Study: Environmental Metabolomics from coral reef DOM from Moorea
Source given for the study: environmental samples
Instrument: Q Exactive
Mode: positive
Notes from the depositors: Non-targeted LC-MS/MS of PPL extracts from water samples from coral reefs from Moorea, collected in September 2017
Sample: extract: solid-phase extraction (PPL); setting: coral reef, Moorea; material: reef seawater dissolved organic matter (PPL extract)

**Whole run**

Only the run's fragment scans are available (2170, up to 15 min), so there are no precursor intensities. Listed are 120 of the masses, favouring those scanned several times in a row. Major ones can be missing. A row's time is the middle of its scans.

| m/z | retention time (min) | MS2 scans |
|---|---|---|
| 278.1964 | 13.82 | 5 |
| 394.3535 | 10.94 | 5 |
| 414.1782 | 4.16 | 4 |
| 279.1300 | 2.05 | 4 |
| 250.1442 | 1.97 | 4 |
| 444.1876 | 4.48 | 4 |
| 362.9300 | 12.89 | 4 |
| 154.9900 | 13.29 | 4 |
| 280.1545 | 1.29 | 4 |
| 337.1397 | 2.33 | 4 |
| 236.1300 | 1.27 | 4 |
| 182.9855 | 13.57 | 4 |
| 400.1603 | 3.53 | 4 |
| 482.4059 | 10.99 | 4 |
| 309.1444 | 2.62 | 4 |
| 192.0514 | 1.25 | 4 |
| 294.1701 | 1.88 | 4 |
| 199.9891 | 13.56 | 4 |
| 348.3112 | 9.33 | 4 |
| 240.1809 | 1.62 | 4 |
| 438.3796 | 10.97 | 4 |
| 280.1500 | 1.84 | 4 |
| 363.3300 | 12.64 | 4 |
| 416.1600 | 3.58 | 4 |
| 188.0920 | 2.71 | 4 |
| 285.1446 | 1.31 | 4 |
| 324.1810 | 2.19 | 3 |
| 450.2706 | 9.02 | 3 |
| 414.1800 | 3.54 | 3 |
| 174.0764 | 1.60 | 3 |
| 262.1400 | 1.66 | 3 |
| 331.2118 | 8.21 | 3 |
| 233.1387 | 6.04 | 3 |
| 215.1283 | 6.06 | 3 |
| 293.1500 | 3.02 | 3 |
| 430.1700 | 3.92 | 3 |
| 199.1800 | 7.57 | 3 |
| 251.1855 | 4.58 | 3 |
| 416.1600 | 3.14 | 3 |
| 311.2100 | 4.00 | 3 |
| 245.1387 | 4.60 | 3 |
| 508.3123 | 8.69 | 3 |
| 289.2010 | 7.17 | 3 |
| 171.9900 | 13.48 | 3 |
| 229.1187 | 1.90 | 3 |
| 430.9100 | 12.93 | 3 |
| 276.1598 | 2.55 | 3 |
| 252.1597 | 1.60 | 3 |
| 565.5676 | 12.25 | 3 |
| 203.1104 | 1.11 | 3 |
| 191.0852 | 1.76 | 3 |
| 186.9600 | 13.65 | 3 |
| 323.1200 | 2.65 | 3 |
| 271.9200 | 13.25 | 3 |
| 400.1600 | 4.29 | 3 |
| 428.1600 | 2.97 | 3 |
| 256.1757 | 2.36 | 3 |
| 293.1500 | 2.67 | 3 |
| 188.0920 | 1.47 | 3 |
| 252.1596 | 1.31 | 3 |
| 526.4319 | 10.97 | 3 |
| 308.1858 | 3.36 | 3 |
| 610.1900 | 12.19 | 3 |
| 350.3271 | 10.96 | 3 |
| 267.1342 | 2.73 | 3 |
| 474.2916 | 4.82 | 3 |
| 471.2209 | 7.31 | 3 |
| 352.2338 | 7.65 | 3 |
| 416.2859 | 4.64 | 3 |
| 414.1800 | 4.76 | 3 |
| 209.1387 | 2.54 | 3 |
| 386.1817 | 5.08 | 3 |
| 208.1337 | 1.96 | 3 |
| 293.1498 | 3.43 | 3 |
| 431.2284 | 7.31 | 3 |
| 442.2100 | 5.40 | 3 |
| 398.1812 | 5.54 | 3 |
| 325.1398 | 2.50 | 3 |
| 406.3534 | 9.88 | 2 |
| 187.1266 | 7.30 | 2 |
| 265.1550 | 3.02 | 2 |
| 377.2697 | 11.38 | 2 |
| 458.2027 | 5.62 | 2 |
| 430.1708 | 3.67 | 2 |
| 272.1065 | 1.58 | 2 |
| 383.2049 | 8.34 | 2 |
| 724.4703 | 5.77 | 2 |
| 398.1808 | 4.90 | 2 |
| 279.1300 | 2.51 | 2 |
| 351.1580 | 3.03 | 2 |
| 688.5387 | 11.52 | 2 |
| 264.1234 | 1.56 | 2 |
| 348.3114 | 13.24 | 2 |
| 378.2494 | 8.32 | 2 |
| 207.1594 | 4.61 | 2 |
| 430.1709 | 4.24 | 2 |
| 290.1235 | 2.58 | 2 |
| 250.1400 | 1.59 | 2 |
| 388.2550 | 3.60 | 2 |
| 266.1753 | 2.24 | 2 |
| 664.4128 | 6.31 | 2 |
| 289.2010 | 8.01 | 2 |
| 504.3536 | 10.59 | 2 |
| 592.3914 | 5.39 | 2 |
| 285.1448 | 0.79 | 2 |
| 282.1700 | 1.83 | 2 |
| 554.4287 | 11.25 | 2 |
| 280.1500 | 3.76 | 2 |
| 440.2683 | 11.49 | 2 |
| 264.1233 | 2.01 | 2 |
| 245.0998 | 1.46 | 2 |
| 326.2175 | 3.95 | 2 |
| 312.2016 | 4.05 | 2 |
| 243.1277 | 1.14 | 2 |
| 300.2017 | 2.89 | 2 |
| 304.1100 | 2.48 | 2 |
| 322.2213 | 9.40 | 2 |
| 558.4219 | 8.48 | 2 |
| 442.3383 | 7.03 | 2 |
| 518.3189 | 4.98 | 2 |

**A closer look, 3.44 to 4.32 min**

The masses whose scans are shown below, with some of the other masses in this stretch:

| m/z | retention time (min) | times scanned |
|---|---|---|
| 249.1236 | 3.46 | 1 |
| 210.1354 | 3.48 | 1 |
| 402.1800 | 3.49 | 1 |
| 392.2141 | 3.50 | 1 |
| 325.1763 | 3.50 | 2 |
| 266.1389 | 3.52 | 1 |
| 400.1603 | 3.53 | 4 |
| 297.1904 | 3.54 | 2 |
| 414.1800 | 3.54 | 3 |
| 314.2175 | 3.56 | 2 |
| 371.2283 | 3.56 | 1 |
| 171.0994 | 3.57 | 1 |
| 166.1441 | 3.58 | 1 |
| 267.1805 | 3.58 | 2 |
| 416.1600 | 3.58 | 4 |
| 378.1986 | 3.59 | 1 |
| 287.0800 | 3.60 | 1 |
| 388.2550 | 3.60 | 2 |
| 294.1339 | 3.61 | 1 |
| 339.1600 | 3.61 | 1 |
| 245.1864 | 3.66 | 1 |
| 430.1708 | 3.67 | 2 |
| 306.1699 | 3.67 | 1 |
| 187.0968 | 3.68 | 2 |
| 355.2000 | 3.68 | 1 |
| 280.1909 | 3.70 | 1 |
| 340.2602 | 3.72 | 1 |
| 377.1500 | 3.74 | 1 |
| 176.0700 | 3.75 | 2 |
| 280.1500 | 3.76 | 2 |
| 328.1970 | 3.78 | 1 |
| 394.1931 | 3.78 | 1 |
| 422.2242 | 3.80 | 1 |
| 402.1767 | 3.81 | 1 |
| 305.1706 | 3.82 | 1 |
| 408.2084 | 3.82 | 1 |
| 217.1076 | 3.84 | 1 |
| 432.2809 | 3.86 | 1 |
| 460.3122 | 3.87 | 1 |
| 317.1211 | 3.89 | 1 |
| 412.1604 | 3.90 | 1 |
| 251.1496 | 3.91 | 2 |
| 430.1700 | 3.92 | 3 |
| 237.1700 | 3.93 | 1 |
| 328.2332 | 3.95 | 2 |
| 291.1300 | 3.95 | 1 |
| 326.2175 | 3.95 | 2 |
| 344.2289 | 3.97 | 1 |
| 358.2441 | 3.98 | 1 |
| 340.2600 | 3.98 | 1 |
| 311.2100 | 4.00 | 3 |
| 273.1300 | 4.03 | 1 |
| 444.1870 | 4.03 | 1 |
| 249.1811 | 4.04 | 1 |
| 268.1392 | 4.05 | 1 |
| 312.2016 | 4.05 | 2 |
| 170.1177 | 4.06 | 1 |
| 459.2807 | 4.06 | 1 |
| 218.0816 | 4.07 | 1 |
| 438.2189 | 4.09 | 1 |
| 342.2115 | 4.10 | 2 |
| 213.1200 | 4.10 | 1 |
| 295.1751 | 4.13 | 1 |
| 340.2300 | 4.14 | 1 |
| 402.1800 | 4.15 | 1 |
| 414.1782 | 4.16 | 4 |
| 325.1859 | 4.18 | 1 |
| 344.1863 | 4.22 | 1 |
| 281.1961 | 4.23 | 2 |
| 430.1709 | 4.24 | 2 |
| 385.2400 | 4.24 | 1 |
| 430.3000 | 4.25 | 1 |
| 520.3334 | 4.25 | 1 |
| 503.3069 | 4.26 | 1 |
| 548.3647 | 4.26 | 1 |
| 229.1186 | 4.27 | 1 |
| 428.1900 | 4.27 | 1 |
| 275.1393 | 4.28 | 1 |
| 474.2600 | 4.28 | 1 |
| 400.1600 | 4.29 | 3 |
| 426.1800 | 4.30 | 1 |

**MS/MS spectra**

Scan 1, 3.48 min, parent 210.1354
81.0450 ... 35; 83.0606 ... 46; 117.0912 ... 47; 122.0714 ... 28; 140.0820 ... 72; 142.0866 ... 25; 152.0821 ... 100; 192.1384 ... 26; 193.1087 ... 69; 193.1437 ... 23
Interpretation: Likely formula C9H15N5O ([M+H]+, ion C9H16N5O+).
Fragment ions: 193.1087 C9H13N4O+ (NH3 lost) | 152.0821 C7H10N3O+ (C2H6N2 lost) | 140.0820 C6H10N3O+ (C3H6N2 lost) | 122.0714 C6H8N3+ (C3H8N2O lost) | 83.0606 C4H7N2+ (C5H9N3O lost) | 81.0450 C4H5N2+ (C5H11N3O lost)

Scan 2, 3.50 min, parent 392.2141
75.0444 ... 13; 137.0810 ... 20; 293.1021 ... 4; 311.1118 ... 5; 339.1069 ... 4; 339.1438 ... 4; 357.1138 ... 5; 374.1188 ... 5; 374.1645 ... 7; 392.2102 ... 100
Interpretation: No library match. No formula scored well. By mass alone: 137.0810 C5H13O4+, 75.0444 C3H7O2+.

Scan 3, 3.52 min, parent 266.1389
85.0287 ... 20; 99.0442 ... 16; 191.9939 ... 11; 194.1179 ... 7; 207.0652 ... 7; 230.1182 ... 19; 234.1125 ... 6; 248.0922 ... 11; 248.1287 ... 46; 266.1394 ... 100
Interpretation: Ion formula C14H20NO4+; adduct and structure open.
Fragment ions: 266.1394 C14H20NO4+ (precursor) | 248.1287 C14H18NO3+ (H2O lost) | 234.1125 C13H16NO3+ (CH4O lost) | 230.1182 C14H16NO2+ (2 H2O lost) | 207.0652 C11H11O4+ (C3H9N lost) | 194.1179 C11H16NO2+ (C3H4O2 lost) | 99.0442 C5H7O2+ (C9H13NO2 lost) | 85.0287 C4H5O2+ (C10H15NO2 lost)

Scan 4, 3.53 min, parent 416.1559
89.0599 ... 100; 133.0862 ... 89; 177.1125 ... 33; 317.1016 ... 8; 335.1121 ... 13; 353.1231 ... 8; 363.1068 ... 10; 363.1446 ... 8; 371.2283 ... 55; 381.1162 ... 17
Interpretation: Likely formula C18H22O10 ([M+NH4]+, ion C18H26NO10+).
Fragment ions: 363.1068 C18H19O8+ (2 H2O + NH3 lost) | 353.1231 C17H21O8+ (CH5NO2 lost) | 335.1121 C17H19O7+ | 317.1016 C17H17O6+ | 177.1125 C8H17O4+ | 133.0862 C6H13O3+ | 89.0599 C4H9O2+

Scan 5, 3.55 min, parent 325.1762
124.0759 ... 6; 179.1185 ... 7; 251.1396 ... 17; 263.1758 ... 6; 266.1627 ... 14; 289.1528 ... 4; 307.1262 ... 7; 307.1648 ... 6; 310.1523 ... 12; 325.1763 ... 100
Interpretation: Ion formula probably C16H25N2O5+.
Fragment ions: 325.1763 C16H25N2O5+ (precursor) | 310.1523 C15H22N2O5+• | 307.1648 C16H23N2O4+ (H2O lost) | 266.1627 C14H22N2O3+• | 263.1758 C15H23N2O2+ (CH2O3 lost) | 251.1396 C13H19N2O3+ (C3H6O2 lost) | 179.1185 C10H15N2O+ (C6H10O4 lost) | 124.0759 C7H10NO+

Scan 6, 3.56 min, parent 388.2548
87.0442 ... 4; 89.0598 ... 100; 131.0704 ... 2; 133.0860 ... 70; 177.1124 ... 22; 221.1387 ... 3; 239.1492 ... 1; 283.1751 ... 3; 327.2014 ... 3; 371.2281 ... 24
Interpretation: Octaethylene glycol, OCCOCCOCCOCCOCCOCCOCCOCCO; C16H34O9, [M+NH4]+. No standard was run.
Fragment ions: 371.2281 C16H35O9+ (NH3 lost) | 177.1124 C8H17O4+ (*CCOCCOCCOCCO) | 133.0860 C6H13O3+ (*CCOCCOCCO) | 89.0598 C4H9O2+ (*CCOCCO)
Chance of each structure for C16H34O9 [M+NH4]+: Octaethylene glycol, OCCOCCOCCOCCOCCOCCOCCOCCO (91%) | something else (9%)

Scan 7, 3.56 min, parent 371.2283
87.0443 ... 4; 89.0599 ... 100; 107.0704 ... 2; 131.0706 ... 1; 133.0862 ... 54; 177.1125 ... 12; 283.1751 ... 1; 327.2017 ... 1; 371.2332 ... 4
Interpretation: Appears at about the same time as scan 6, and together they fit one molecule, C16H34O9, as [M+NH4]+ there and [M+H]+ here. That would make the ion C16H35O9+.
Fragment ions: 177.1125 C8H17O4+ (C8H18O5 lost) | 133.0862 C6H13O3+ | 89.0599 C4H9O2+ | 87.0443 C4H7O2+

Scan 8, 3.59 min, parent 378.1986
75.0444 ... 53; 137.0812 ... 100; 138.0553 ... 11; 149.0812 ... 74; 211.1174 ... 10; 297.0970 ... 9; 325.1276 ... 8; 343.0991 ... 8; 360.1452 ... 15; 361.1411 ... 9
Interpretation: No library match. No formula scored well. By mass alone: 149.0812 C6H13O4+, 138.0553 C7H8NO2+, 137.0812 C5H13O4+, 75.0444 C3H7O2+.

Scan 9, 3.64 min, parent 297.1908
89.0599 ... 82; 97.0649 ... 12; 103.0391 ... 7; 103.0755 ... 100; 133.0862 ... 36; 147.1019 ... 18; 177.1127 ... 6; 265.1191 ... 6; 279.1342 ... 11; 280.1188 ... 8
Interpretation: Likely formula C13H28O7 ([M+H]+, ion C13H29O7+).
Fragment ions: 177.1127 C8H17O4+ (C5H12O3 lost) | 147.1019 C7H15O3+ (C6H14O4 lost) | 133.0862 C6H13O3+ (C7H16O4 lost) | 103.0755 C5H11O2+ (C8H18O5 lost) | 103.0391 C4H7O3+ | 97.0649 C6H9O+ | 89.0599 C4H9O2+
Chance of each structure for C13H28O7 [M+H]+: hexaethylene glycol monomethyl ether, COCCOCCOCCOCCOCCOCCO (46%) | something else (54%)

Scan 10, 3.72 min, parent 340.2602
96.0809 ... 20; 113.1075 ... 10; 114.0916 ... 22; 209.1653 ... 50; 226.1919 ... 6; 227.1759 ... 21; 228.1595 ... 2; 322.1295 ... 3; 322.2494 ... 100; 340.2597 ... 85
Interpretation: Tentatively O=C1CCCCCNC(=O)CCCCCNC(=O)CCCCCN1 (C18H33N3O3, [M+H]+).
Fragment ions: 340.2597 C18H34N3O3+ (precursor) | 322.2494 C18H32N3O2+ (H2O lost) | 227.1759 C12H23N2O2+ (C6H11NO lost) | 226.1919 C12H24N3O+ (C6H10O2 lost) | 209.1653 C12H21N2O+ (C6H13NO2 lost) | 114.0916 C6H12NO+ | 113.1075 C6H13N2+ | 96.0809 C6H10N+
Chance of each structure: O=C1CCCCCNC(=O)CCCCCNC(=O)CCCCCN1 as [M+H]+ (69%) | 6-[6-(6-aminohexanoylamino)hexanoylamino]hexanoic acid, NCCCCCC(=O)NCCCCCC(=O)NCCCCCC(=O)O as [M+H-H2O]+ (3%) | something else (28%)

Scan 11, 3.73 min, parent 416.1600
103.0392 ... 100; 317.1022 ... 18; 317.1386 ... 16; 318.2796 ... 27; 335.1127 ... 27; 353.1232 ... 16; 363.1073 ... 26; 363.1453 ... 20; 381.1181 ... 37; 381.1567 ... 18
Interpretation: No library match. No formula scored well. By mass alone: 103.0392 C4H7O3+.

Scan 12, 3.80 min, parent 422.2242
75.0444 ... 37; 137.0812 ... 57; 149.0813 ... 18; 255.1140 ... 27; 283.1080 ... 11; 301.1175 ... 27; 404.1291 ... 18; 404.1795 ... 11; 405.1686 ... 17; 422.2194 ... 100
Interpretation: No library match. No formula scored well. By mass alone: 149.0813 C6H13O4+, 137.0812 C5H13O4+, 75.0444 C3H7O2+.

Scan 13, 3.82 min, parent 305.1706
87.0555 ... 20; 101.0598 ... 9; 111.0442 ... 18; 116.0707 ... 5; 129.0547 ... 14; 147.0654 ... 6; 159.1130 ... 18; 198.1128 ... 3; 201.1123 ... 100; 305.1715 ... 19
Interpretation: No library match. Tentative formulas, best first: C13H25N2O6+, score 0.30. Precursor loses C6H10O4 to 159.1130. By mass alone: 159.1130 C7H15N2O2+, 147.0654 C6H11O4+, 129.0547 C6H9O3+, 111.0442 C6H7O2+, 101.0598 C5H9O2+, 87.0555 C3H7N2O+.

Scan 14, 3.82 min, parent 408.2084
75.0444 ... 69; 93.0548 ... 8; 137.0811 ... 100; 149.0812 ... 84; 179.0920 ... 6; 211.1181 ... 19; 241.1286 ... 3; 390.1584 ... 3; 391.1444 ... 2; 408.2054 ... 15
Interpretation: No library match. No formula scored well. By mass alone: 149.0812 C6H13O4+, 137.0811 C5H13O4+, 93.0548 C3H9O3+, 75.0444 C3H7O2+.

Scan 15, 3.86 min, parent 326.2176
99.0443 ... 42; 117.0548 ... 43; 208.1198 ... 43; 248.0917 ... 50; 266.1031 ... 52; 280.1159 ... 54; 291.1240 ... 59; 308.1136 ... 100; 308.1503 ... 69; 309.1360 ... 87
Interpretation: Ion formula probably C14H32NO7+. A better scan would help confirm this. Much of the strong signal is not assigned to this ion.

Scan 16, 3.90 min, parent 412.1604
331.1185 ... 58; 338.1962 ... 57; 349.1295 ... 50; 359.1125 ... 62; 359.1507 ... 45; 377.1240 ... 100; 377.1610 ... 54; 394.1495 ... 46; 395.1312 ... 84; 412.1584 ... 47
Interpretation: Ion formula C19H26NO9+; adduct and structure open.
Fragment ions: 412.1584 C19H26NO9+ (precursor) | 394.1495 C19H24NO8+ (H2O lost) | 377.1240 C19H21O8+ (H2O + NH3 lost) | 359.1125 C19H19O7+ (2 H2O + NH3 lost) | 349.1295 C18H21O7+ (CH5NO2 lost) | 331.1185 C18H19O6+

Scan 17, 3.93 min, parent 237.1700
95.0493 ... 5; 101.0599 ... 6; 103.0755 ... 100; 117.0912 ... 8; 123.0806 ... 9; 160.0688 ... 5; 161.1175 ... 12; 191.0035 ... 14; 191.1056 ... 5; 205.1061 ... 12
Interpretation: Likely formula C11H24O5 ([M+H]+, ion C11H25O5+).
Fragment ions: 161.1175 C8H17O3+ (C3H8O2 lost) | 123.0806 C8H11O+ | 117.0912 C6H13O2+ (C5H12O3 lost) | 103.0755 C5H11O2+ (C6H14O3 lost) | 101.0599 C5H9O2+ | 95.0493 C6H7O+

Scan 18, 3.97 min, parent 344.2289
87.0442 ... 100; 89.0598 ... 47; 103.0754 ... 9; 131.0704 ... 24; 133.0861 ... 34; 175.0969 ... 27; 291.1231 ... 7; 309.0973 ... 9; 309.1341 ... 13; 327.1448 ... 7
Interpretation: Likely formula C14H30O8 ([M+NH4]+, ion C14H34NO8+).
Fragment ions: 175.0969 C8H15O4+ | 133.0861 C6H13O3+ | 131.0704 C6H11O3+ | 103.0754 C5H11O2+ | 89.0598 C4H9O2+ | 87.0442 C4H7O2+
Chance of each structure for C14H30O8 [M+NH4]+: heptaethylene glycol, OCCOCCOCCOCCOCCOCCOCCO (18%) | COC(COCCOCCOCCOCCOCCO)OC (in silico) (10%) | something else (72%)

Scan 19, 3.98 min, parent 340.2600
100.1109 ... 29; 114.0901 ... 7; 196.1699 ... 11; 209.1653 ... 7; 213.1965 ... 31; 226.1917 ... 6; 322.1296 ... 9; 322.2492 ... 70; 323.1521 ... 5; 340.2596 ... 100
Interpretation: Likely formula C18H33N3O3 ([M+H]+, ion C18H34N3O3+).
Fragment ions: 340.2596 C18H34N3O3+ (precursor) | 322.2492 C18H32N3O2+ (H2O lost) | 226.1917 C12H24N3O+ (C6H10O2 lost) | 213.1965 C12H25N2O+ (C6H9NO2 lost) | 209.1653 C12H21N2O+ (C6H13NO2 lost) | 196.1699 C12H22NO+ (C6H12N2O2 lost)
Chance of each structure for C18H33N3O3 [M+H]+: O=C1CCCCCNC(=O)CCCCC(=O)NCCCCCCN1 (in silico) (17%) | O=C1CCCCCNC(=O)CCCCCNC(=O)CCCCCN1 (12%) | something else (71%)

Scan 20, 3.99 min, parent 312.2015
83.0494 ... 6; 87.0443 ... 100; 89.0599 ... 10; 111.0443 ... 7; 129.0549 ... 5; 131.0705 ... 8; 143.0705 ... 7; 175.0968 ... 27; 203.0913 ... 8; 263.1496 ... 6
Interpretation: Likely formula C13H26O7 ([M+NH4]+, ion C13H30NO7+).
Fragment ions: 263.1496 C12H23O6+ | 143.0705 C7H11O3+ | 131.0705 C6H11O3+ | 129.0549 C6H9O3+ | 111.0443 C6H7O2+ | 89.0599 C4H9O2+ | 87.0443 C4H7O2+ | 83.0494 C5H7O+

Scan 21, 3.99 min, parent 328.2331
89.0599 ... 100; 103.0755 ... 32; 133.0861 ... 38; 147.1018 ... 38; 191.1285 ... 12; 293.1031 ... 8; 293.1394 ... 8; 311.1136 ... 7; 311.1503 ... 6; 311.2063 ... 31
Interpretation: Likely formula C14H30O7 ([M+NH4]+, ion C14H34NO7+).
Fragment ions: 311.2063 C14H31O7+ (NH3 lost) | 147.1018 C7H15O3+ | 133.0861 C6H13O3+ | 103.0755 C5H11O2+ | 89.0599 C4H9O2+
Chance of each structure for C14H30O7 [M+NH4]+: OCCCOCCOCCOCCOCCOCCCO (10%) | OCCCOCCCOCCOCCOCCOCCO (in silico) (5%) | CC(O)COC(C)COCCOCCOCCOCCO (in silico) (4%) | something else (81%)

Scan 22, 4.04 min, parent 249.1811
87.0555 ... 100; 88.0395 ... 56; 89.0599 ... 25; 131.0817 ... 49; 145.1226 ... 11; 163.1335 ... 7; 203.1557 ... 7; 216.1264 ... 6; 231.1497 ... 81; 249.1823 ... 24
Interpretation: Likely formula C11H24N2O4 ([M+H]+, ion C11H25N2O4+).
Fragment ions: 249.1823 C11H25N2O4+ (precursor) | 163.1335 C8H19O3+ (C3H6N2O lost) | 145.1226 C8H17O2+ (C3H8N2O2 lost) | 131.0817 C5H11N2O2+ (C6H14O2 lost) | 88.0395 C3H6NO2+ (C8H19NO2 lost) | 87.0555 C3H7N2O+ (C8H18O3 lost)

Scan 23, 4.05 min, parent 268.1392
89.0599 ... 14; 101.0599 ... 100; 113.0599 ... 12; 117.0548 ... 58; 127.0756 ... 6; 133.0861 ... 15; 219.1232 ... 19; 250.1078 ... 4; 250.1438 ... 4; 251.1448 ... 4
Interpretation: Likely formula C10H18O7 ([M+NH4]+, ion C10H22NO7+).
Fragment ions: 133.0861 C6H13O3+ (C4H9NO4 lost) | 127.0756 C7H11O2+ | 117.0548 C5H9O3+ (C5H13NO4 lost) | 113.0599 C6H9O2+ | 101.0599 C5H9O2+ (C5H13NO5 lost) | 89.0599 C4H9O2+ (C6H13NO5 lost)

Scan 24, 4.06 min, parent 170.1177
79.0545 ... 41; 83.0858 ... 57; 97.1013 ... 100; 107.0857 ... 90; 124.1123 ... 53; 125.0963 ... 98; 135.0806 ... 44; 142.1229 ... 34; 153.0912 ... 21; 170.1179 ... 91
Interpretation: Ion formula C9H16NO2+; adduct and structure open.
Fragment ions: 170.1179 C9H16NO2+ (precursor) | 153.0912 C9H13O2+ (NH3 lost) | 142.1229 C8H16NO+ (CO lost) | 135.0806 C9H11O+ (H2O + NH3 lost) | 125.0963 C8H13O+ (CH3NO lost) | 124.1123 C8H14N+ (CH2O2 lost) | 107.0857 C8H11+ (CH5NO2 lost) | 97.1013 C7H13+ (C2H3NO2 lost) | 83.0858 C6H11+ (C3H5NO2 lost) | 79.0545 C6H7+ (C3H9NO2 lost)
Chance of each structure for C9H17NO3 [M+H-H2O]+: 9-amino-9-oxononanoic acid, NC(=O)CCCCCCCC(=O)O (10%) | something else (90%)

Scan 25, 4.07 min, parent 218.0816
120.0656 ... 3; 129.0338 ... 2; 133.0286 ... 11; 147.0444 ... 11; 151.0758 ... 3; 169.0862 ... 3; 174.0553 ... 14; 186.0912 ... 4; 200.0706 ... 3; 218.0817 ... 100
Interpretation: Ion formula C12H12NO3+; adduct and structure open.
Fragment ions: 218.0817 C12H12NO3+ (precursor) | 200.0706 C12H10NO2+ (H2O lost) | 174.0553 C10H8NO2+ (C2H4O lost) | 151.0758 C9H11O2+ (C3HNO lost) | 147.0444 C9H7O2+ (C3H5NO lost) | 133.0286 C8H5O2+ (C4H7NO lost) | 129.0338 C9H5O+ (C3H7NO2 lost)

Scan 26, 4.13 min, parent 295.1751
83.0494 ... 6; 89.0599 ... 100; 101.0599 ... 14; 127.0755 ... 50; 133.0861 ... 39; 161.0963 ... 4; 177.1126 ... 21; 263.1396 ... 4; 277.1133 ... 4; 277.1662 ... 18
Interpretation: Likely formula C13H26O7 ([M+H]+, ion C13H27O7+).
Fragment ions: 177.1126 C8H17O4+ (C5H10O3 lost) | 161.0963 C11H13O+ | 133.0861 C6H13O3+ (C7H14O4 lost) | 127.0755 C7H11O2+ | 101.0599 C5H9O2+ (C8H18O5 lost) | 89.0599 C4H9O2+ | 83.0494 C5H7O+

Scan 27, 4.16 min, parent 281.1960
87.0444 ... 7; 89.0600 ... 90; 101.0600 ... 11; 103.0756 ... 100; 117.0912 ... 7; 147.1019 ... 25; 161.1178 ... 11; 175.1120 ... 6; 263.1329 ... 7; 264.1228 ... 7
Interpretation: Likely formula C13H28O6 ([M+H]+, ion C13H29O6+). Likely class: Organooxygen compounds.
Fragment ions: 161.1178 C8H17O3+ (C5H12O3 lost) | 147.1019 C7H15O3+ (C6H14O3 lost) | 117.0912 C6H13O2+ (C7H16O4 lost) | 103.0756 C5H11O2+ (C8H18O4 lost) | 101.0600 C5H9O2+ | 89.0600 C4H9O2+ (C9H20O4 lost) | 87.0444 C4H7O2+

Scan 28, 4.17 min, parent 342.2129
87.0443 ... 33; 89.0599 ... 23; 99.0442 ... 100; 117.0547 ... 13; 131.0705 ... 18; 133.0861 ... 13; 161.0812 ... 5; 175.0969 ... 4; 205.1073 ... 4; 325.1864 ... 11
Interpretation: Likely formula C14H28O8 ([M+NH4]+, ion C14H32NO8+).
Fragment ions: 325.1864 C14H29O8+ (NH3 lost) | 161.0812 C7H13O4+ | 133.0861 C6H13O3+ | 131.0705 C6H11O3+ | 117.0547 C5H9O3+ | 99.0442 C5H7O2+ | 89.0599 C4H9O2+ | 87.0443 C4H7O2+
Chance of each structure for C14H28O8 [M+NH4]+: COC(=O)CCOCCOCCOCCOCCOCCO (23%) | something else (77%)

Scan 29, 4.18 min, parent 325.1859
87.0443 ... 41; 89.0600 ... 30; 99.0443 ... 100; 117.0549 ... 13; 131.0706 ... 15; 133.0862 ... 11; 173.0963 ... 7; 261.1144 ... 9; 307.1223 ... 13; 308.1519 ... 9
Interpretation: Elutes with scan 28, and together they fit one molecule, C14H28O8, as [M+NH4]+ there and [M+H]+ here. The ion is then C14H29O8+.
Fragment ions: 173.0963 C12H13O+ | 133.0862 C6H13O3+ (C8H16O5 lost) | 131.0706 C6H11O3+ (C8H18O5 lost) | 117.0549 C5H9O3+ | 99.0443 C5H7O2+ | 89.0600 C4H9O2+ | 87.0443 C4H7O2+
Chance of each structure for C14H28O8 [M+H]+: COC(=O)CCOCCOCCOCCOCCOCCO (14%) | something else (86%)

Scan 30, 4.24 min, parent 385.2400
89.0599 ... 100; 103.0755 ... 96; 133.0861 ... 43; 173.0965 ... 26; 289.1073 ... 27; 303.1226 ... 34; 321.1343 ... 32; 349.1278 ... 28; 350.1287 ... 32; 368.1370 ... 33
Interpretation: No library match. No formula scored well. By mass alone: 133.0861 C6H13O3+, 103.0755 C5H11O2+, 89.0599 C4H9O2+.

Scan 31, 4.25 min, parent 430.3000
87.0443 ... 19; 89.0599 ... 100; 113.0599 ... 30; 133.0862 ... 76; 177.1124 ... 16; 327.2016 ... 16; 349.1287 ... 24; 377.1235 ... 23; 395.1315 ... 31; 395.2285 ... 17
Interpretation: Likely formula C19H40O9 ([M+NH4]+, ion C19H44NO9+). Likely class: Organooxygen compounds.
Fragment ions: 327.2016 C14H31O8+ (C5H13NO lost) | 177.1124 C8H17O4+ | 133.0862 C6H13O3+ | 113.0599 C6H9O2+ | 89.0599 C4H9O2+ | 87.0443 C4H7O2+

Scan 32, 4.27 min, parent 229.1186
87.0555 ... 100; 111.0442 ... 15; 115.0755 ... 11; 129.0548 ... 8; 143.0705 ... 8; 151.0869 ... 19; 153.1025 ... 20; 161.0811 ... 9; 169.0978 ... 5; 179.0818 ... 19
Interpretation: Ion formula C10H17N2O4+; adduct and structure open.
Fragment ions: 179.0818 C9H11N2O2+ | 169.0978 C8H13N2O2+ (C2H4O2 lost) | 161.0811 C7H13O4+ (C3H4N2 lost) | 153.1025 C8H13N2O+ (C2H4O3 lost) | 151.0869 C8H11N2O+ (C2H6O3 lost) | 143.0705 C7H11O3+ (C3H6N2O lost) | 129.0548 C6H9O3+ (C4H8N2O lost) | 115.0755 C6H11O2+ (C4H6N2O2 lost) | 111.0442 C6H7O2+ (C4H10N2O2 lost) | 87.0555 C3H7N2O+ (C7H10O3 lost)

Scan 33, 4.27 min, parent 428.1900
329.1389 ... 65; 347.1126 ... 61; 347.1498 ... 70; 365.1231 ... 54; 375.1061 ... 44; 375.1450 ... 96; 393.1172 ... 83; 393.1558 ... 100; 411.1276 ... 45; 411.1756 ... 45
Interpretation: Likely formula C20H26O9 ([M+NH4]+, ion C20H30NO9+).
Fragment ions: 393.1558 C20H25O8+ (H2O + NH3 lost) | 375.1450 C20H23O7+ (2 H2O + NH3 lost) | 365.1231 C18H21O8+ | 347.1498 C19H23O6+ | 347.1126 C18H19O7+ | 329.1389 C19H21O5+

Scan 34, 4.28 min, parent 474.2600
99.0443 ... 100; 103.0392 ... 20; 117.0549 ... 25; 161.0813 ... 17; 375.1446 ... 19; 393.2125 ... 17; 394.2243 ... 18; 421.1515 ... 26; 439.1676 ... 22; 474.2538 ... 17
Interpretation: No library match. Tentative formulas, best first: C25H36N3O6+, score 0.09. By mass alone: 161.0813 C7H13O4+, 117.0549 C5H9O3+, 103.0392 C4H7O3+, 99.0443 C5H7O2+.

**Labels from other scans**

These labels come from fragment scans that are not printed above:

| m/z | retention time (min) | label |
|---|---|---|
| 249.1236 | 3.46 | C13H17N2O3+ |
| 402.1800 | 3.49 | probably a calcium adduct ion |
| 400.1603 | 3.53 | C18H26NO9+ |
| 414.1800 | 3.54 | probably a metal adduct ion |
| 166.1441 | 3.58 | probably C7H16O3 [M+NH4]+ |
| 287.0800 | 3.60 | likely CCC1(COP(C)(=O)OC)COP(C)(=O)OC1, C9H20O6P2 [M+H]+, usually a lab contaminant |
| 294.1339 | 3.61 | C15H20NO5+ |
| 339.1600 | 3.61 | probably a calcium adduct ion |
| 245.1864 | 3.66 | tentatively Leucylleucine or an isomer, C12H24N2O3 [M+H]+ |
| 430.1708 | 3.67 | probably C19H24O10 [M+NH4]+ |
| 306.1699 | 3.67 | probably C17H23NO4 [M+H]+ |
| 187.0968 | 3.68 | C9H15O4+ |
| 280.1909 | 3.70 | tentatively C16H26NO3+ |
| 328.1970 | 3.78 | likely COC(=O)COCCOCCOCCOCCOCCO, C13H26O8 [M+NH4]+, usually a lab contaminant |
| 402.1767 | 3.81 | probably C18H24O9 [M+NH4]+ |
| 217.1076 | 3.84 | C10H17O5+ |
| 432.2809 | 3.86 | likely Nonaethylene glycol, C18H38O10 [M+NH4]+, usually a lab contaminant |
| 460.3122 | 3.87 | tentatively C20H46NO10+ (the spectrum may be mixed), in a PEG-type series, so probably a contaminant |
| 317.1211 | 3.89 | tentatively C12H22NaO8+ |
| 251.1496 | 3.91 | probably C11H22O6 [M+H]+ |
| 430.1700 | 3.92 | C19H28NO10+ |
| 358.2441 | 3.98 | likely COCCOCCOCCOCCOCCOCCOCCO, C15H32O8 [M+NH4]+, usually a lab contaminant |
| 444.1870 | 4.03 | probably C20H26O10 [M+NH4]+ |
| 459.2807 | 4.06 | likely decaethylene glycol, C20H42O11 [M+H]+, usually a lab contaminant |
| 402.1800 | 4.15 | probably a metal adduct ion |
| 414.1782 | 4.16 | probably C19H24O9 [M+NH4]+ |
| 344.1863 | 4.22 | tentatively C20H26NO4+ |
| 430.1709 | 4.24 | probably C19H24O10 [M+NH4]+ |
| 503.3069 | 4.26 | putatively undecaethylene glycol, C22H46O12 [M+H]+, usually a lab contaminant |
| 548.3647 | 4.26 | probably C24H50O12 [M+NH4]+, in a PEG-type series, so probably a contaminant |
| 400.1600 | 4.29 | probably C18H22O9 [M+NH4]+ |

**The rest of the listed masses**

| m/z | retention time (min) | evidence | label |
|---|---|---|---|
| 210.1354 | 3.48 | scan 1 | probably C9H15N5O [M+H]+ |
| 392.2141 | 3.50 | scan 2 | not assigned |
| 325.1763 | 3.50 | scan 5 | tentatively C16H25N2O5+ |
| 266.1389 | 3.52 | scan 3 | C14H20NO4+ |
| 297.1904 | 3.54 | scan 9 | probably C13H28O7 [M+H]+ |
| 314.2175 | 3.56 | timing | probably [M+NH4]+ of the molecule that gives 297.1904 (C13H28O7) |
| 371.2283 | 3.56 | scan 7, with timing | probably [M+H]+ of the molecule that gives 388.2550 (Octaethylene glycol), usually a lab contaminant |
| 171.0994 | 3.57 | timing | probably [M+Na]+ of the molecule that gives 166.1441 (C7H16O3) |
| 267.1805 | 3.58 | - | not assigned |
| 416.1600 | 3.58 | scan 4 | probably C18H22O10 [M+NH4]+ |
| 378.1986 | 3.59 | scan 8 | not assigned |
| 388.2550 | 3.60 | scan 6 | Octaethylene glycol, C16H34O9 [M+NH4]+, usually a lab contaminant |
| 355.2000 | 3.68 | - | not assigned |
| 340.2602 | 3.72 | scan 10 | tentatively O=C1CCCCCNC(=O)CCCCCNC(=O)CCCCCN1, C18H33N3O3 [M+H]+, usually a lab contaminant |
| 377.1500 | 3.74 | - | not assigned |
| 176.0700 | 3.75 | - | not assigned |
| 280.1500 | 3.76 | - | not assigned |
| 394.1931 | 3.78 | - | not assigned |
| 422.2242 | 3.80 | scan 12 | not assigned |
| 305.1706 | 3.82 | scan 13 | not assigned |
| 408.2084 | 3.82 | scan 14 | not assigned |
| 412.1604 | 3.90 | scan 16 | C19H26NO9+ |
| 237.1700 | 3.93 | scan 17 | probably C11H24O5 [M+H]+ |
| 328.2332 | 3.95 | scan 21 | probably C14H30O7 [M+NH4]+ |
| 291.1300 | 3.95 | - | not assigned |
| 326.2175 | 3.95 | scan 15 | tentatively C14H32NO7+ (the spectrum may be mixed) |
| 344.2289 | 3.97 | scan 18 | probably C14H30O8 [M+NH4]+, in a PEG-type series, so probably a contaminant |
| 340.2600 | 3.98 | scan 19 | probably C18H33N3O3 [M+H]+ |
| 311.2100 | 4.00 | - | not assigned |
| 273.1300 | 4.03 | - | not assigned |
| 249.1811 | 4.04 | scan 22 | probably C11H24N2O4 [M+H]+ |
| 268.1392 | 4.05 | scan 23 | probably C10H18O7 [M+NH4]+ |
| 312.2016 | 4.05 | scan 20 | probably C13H26O7 [M+NH4]+, in a PEG-type series, so probably a contaminant |
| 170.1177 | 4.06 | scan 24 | C9H16NO2+ |
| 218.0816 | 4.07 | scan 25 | C12H12NO3+ |
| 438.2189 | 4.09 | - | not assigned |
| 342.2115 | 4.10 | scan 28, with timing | probably [M+NH4]+ of the molecule that gives 325.1859 (C14H28O8) |
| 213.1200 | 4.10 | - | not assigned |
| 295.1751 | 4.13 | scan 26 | probably C13H26O7 [M+H]+ |
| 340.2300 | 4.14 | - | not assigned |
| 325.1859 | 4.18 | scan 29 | probably C14H28O8 [M+H]+ |
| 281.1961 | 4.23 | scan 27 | probably C13H28O6 [M+H]+ |
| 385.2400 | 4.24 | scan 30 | not assigned |
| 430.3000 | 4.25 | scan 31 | probably C19H40O9 [M+NH4]+ |
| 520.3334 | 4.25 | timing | probably [M+NH4]+ of the molecule that gives 503.3069 (putatively undecaethylene glycol), usually a lab contaminant |
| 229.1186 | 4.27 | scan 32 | C10H17N2O4+ |
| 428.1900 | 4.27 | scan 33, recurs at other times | probably C20H26O9 [M+NH4]+ (perhaps background, or a peak's tail) |
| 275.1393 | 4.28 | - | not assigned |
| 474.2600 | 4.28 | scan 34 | not assigned |
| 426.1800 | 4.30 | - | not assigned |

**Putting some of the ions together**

- At 3.54 min, 2 masses probably come from one molecule, C13H28O7: 297.1904 [M+H]+ and 314.2175 [M+NH4]+.
- At 3.58 min, 2 masses probably come from one molecule, C7H16O3: 166.1441 [M+NH4]+ and 171.0994 [M+Na]+.
- At 3.60 min, 2 masses probably come from one molecule, Octaethylene glycol (C16H34O9), usually a lab contaminant: 388.2550 [M+NH4]+ and 371.2283 [M+H]+.
- At 4.18 min, 2 masses probably come from one molecule, C14H28O8: 325.1859 [M+H]+ and 342.2115 [M+NH4]+.
- At 4.26 min, 2 masses probably come from one molecule, putatively undecaethylene glycol (C22H46O12), usually a lab contaminant: 503.3069 [M+H]+ and 520.3334 [M+NH4]+.